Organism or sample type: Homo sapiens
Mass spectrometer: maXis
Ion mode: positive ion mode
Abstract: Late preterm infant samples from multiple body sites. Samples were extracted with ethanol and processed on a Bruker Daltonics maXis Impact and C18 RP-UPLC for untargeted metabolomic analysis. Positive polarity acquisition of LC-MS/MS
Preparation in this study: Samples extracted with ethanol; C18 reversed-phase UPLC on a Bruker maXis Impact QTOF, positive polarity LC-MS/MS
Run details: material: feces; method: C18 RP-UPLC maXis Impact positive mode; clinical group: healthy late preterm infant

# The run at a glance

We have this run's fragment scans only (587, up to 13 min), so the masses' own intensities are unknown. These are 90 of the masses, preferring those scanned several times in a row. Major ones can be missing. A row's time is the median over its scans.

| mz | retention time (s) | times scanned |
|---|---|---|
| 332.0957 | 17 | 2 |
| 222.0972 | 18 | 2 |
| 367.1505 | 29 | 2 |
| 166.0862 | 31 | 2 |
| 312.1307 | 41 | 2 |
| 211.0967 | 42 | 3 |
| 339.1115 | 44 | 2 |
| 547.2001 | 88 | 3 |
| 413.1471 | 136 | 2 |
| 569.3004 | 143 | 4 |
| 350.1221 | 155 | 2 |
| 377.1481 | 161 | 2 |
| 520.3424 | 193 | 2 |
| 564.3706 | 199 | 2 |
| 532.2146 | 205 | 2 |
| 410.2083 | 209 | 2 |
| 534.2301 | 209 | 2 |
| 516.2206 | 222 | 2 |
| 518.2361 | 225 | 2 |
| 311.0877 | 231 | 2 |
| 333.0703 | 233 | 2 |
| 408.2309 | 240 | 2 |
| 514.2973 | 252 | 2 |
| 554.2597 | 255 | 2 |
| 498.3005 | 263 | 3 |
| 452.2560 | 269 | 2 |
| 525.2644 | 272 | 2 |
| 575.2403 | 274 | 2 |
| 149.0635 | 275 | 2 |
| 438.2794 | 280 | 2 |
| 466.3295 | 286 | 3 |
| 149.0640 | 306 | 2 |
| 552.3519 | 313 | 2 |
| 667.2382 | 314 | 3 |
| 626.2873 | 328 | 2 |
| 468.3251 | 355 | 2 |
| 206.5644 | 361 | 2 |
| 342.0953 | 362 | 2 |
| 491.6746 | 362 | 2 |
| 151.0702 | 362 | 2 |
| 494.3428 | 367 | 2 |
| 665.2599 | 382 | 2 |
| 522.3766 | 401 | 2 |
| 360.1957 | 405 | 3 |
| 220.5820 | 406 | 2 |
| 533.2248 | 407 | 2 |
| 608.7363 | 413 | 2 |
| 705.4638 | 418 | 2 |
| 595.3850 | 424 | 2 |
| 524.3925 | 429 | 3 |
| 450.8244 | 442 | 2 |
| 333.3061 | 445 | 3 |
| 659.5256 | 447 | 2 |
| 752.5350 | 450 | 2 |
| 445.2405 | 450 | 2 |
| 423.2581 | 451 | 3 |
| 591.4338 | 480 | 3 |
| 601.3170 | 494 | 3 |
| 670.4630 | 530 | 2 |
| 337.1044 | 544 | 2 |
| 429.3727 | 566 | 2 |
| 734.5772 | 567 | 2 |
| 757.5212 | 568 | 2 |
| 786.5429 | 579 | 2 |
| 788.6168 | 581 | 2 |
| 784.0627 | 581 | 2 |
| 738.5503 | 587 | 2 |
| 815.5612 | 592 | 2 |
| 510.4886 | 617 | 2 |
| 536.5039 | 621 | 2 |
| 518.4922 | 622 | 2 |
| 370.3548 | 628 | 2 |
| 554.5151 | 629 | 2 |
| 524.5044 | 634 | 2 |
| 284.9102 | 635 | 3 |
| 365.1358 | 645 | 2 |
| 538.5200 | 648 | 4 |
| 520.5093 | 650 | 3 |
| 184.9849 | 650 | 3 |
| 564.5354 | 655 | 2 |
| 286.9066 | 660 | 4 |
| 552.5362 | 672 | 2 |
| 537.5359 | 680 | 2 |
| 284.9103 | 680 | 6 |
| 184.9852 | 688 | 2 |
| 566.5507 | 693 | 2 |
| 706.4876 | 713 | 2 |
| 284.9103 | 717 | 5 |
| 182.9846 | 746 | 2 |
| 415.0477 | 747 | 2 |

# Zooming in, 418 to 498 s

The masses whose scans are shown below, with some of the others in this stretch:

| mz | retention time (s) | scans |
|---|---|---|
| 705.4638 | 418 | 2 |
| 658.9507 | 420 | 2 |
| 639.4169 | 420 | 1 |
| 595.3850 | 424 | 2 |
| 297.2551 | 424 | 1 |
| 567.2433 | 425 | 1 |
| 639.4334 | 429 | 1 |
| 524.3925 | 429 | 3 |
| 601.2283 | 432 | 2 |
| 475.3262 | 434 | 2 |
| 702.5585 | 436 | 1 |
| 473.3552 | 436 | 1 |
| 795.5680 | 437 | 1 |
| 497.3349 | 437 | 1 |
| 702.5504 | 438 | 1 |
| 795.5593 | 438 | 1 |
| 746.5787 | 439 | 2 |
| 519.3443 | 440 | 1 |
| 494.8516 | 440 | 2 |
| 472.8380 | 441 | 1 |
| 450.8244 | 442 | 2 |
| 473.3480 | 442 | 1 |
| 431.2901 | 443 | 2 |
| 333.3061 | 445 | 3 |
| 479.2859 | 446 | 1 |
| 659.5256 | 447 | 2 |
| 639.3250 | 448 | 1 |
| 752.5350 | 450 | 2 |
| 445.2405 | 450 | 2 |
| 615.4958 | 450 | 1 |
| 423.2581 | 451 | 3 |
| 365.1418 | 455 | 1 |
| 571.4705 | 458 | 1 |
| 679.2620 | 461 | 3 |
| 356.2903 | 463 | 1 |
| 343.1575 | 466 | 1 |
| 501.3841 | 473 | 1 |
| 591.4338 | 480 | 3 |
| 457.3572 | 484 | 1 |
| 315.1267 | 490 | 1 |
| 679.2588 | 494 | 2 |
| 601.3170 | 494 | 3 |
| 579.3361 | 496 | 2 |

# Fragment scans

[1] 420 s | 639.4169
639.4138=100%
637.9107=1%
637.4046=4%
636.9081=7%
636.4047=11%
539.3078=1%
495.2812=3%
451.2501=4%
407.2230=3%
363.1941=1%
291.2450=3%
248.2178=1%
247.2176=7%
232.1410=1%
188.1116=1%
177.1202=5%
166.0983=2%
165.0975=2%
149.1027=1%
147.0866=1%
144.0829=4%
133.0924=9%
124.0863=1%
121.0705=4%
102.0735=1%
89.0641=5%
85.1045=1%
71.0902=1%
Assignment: Tentative composition C33H60NaO10+. This scan alone may not settle the call.

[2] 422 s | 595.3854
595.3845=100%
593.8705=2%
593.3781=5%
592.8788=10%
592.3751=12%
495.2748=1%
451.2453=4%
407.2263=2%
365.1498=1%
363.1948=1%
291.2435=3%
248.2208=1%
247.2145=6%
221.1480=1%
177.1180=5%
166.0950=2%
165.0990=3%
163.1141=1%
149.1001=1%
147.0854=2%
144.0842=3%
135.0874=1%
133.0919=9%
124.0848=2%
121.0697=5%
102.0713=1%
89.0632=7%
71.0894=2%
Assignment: Tentative composition C31H56NaO9+. This scan alone may not settle the call.

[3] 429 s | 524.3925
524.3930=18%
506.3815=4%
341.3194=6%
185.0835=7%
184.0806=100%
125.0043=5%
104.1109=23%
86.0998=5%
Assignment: Candidate ion formulas, none certain: C34H54NOS+, score 0.19. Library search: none.

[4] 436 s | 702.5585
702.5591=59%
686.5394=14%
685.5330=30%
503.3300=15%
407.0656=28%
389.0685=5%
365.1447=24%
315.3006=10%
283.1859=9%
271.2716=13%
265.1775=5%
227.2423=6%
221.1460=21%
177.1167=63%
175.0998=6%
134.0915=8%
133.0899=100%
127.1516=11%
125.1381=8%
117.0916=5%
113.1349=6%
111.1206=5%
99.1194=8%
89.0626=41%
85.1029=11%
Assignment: Precursor loses NH3 to 685.5330. Fragments with one fitting formula: 85.1029 C6H13+. No formula scored well. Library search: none.

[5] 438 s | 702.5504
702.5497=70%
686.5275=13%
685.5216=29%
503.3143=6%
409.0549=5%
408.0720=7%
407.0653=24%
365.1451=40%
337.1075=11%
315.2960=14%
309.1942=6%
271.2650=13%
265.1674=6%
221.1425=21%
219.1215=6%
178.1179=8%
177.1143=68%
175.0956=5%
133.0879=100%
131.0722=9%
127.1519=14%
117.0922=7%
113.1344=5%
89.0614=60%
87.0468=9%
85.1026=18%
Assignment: Precursor loses NH3 to 685.5216. Candidate ion formulas, none certain: C39H76NO9+, score 0.58. Under C39H76NO9+: assigned product ions: 685.5216 C39H73O9+, 271.2650 C17H35O2+, 219.1215 C10H19O5+, 175.0956 C8H15O4+, 117.0922 C6H13O2+, 85.1026 C6H13+. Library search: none.

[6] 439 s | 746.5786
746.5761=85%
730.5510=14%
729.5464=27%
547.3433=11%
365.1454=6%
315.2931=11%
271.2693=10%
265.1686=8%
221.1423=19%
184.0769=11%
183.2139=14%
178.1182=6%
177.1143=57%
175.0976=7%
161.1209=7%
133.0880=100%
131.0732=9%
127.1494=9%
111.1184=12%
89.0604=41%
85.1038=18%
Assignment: Precursor loses NH3 to 729.5464. Fragments with one fitting formula: 127.1494 C9H19+, 111.1184 C8H15+, 89.0604 C4H9O2+. Often a marker: 89.0604 (polyethylene glycol unit); isomers are possible. Candidate ion formulas, none certain: C41H80NO10+, score 0.16. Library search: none.

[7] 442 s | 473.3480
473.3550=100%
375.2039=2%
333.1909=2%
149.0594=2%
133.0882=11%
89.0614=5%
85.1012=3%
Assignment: Fragments with one fitting formula: 89.0614 C4H9O2+, 85.1012 C6H13+. Often a marker: 89.0614 (polyethylene glycol unit); isomers are possible. No formula scored well. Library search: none.

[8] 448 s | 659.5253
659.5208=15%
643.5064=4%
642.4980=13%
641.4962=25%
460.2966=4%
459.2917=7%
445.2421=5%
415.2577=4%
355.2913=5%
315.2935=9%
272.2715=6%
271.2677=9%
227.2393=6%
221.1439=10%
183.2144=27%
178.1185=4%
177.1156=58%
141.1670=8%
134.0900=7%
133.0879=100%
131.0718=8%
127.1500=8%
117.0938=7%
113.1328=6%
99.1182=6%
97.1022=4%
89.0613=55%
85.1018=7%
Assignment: Precursor loses NH3 to 642.4980. Fragments with one fitting formula: 113.1328 C8H17+, 99.1182 C7H15+, 89.0613 C4H9O2+, 85.1018 C6H13+. Often a marker: 89.0613 (polyethylene glycol unit); isomers are possible. No formula scored well. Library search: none.

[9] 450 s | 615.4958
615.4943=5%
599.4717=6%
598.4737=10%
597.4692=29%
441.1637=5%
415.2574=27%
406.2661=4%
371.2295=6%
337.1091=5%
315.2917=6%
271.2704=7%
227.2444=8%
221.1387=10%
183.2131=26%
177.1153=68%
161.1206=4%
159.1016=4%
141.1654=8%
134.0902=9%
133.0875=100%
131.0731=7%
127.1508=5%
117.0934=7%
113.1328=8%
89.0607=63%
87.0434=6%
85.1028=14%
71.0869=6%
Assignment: Fragments with one fitting formula: 141.1654 C10H21+, 113.1328 C8H17+, 89.0607 C4H9O2+, 87.0434 C4H7O2+, 85.1028 C6H13+, 71.0869 C5H11+. Often a marker: 89.0607 (polyethylene glycol unit); isomers are possible. Candidate ion formulas, none certain: C34H67N2O7+, score 0.10. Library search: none.

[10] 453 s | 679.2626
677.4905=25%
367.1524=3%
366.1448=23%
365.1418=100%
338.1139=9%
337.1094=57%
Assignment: Candidate ion formulas, none certain: C33H43O15+, score 0.22. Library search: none.

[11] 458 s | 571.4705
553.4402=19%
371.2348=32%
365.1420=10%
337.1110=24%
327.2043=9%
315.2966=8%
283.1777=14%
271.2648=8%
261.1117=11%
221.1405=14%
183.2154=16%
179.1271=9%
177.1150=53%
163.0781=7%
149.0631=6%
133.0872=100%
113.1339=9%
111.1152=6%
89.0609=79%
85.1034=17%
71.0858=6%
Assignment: Fragments with one fitting formula: 113.1339 C8H17+, 111.1152 C8H15+, 89.0609 C4H9O2+, 71.0858 C5H11+. Often a marker: 89.0609 (polyethylene glycol unit); isomers are possible. No formula scored well. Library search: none.

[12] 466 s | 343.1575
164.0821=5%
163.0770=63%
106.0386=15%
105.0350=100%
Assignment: Likely formula C20H22O5 ([M+H]+, ion C20H23O5+). This scan alone may not settle the call.
Peak assignments: 105.0350: C7H5O+ | 163.0770: C10H11O2+ (C10H12O3 lost)

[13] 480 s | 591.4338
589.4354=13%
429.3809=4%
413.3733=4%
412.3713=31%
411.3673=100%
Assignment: Tentative composition C35H59O7+. This scan alone may not settle the call.

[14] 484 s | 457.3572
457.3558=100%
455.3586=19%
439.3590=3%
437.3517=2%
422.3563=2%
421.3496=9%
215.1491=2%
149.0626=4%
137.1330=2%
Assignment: Tentative composition C30H47O3+. What was isolated is the M+2 isotope of that ion.

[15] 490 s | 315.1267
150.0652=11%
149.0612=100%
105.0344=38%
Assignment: Likely Diethylene glycol dibenzoate, O=C(OCCOCCOC(=O)c1ccccc1)c1ccccc1 or a close isomer (C18H18O5, [M+H]+).
Peak assignments: 105.0344: C7H5O+ | 149.0612: C9H9O2+ (C9H10O3 lost)
Possible structures for C18H18O5 [M+H]+ (probability): Diethylene glycol dibenzoate, O=C(OCCOCCOC(=O)c1ccccc1)c1ccccc1, p=0.45 | other, p=0.55

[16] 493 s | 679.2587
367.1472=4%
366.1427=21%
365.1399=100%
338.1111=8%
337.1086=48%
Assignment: Candidate ion formulas, none certain: C33H43O15+, score 0.45; C31H44NaO15+, score 0.12. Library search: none.

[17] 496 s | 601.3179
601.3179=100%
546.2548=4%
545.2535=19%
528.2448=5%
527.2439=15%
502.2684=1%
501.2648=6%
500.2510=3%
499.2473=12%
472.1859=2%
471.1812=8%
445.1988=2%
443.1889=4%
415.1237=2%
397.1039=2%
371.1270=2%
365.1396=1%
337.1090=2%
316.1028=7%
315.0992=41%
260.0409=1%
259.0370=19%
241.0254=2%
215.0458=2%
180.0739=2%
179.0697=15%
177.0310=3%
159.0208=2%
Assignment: Likely formula C28H51O10P ([M+Na]+, ion C28H51NaO10P+). This scan alone may not settle the call.
Peak assignments: 527.2439: C24H41NaO9P+ (C4H10O lost) | 545.2535: C24H43NaO10P+ (C4H8 lost) | 601.3179: C28H51NaO10P+ precursor

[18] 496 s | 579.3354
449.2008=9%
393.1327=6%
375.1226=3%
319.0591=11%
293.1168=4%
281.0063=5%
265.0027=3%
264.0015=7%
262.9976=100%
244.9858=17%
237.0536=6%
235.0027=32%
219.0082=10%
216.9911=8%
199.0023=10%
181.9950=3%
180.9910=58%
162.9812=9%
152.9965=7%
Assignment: Appears at about the same time as scan 17, and the two masses fit one molecule, C28H51O10P, as [M+Na]+ there and [M+H]+ here. That would make the ion C28H52O10P+.

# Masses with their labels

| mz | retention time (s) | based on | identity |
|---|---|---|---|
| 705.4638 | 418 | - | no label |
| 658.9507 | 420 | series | probably a PEG-type polymer or detergent, one of a series with steps of C2H4O |
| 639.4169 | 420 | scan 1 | tentatively C33H60NaO10+ |
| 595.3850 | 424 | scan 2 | tentatively C31H56NaO9+ |
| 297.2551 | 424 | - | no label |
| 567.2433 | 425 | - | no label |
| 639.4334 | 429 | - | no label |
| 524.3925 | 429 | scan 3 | no label |
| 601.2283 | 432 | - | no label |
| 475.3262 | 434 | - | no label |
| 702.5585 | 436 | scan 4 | no label |
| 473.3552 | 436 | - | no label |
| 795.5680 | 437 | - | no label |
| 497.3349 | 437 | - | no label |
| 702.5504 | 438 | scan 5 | no label |
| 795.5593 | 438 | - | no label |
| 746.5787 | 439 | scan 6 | no label |
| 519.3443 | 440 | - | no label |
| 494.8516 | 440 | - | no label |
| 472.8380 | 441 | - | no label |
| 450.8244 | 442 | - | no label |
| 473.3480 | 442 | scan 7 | no label |
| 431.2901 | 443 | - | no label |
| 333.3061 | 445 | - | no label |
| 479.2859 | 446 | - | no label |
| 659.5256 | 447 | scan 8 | no label |
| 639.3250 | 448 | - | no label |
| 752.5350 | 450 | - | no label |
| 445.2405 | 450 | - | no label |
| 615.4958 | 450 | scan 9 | no label |
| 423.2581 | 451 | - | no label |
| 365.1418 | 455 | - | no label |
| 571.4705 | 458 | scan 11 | no label |
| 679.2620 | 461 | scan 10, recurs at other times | no label (perhaps background, or a peak's tail) |
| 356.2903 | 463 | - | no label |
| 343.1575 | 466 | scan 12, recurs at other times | probably C20H22O5 [M+H]+ (perhaps background, or a peak's tail) |
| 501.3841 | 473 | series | probably a PEG-type polymer or detergent, one of a series with steps of C2H4O |
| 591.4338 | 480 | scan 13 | tentatively C35H59O7+ |
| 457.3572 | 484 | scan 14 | perhaps an isotope peak of C30H47O3+, in a PEG-type series, so probably a contaminant |
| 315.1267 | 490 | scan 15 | likely Diethylene glycol dibenzoate or an isomer, C18H18O5 [M+H]+, usually a lab contaminant |
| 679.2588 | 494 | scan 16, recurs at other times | no label (perhaps background, or a peak's tail) |
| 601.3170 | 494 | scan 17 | probably C28H51O10P [M+Na]+ |
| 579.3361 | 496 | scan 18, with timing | probably [M+H]+ of the molecule that gives 601.3170 (C28H51O10P) |

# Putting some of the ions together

- At 494 s, 2 masses probably come from one molecule, C28H51O10P: 601.3170 [M+Na]+ and 579.3361 [M+H]+.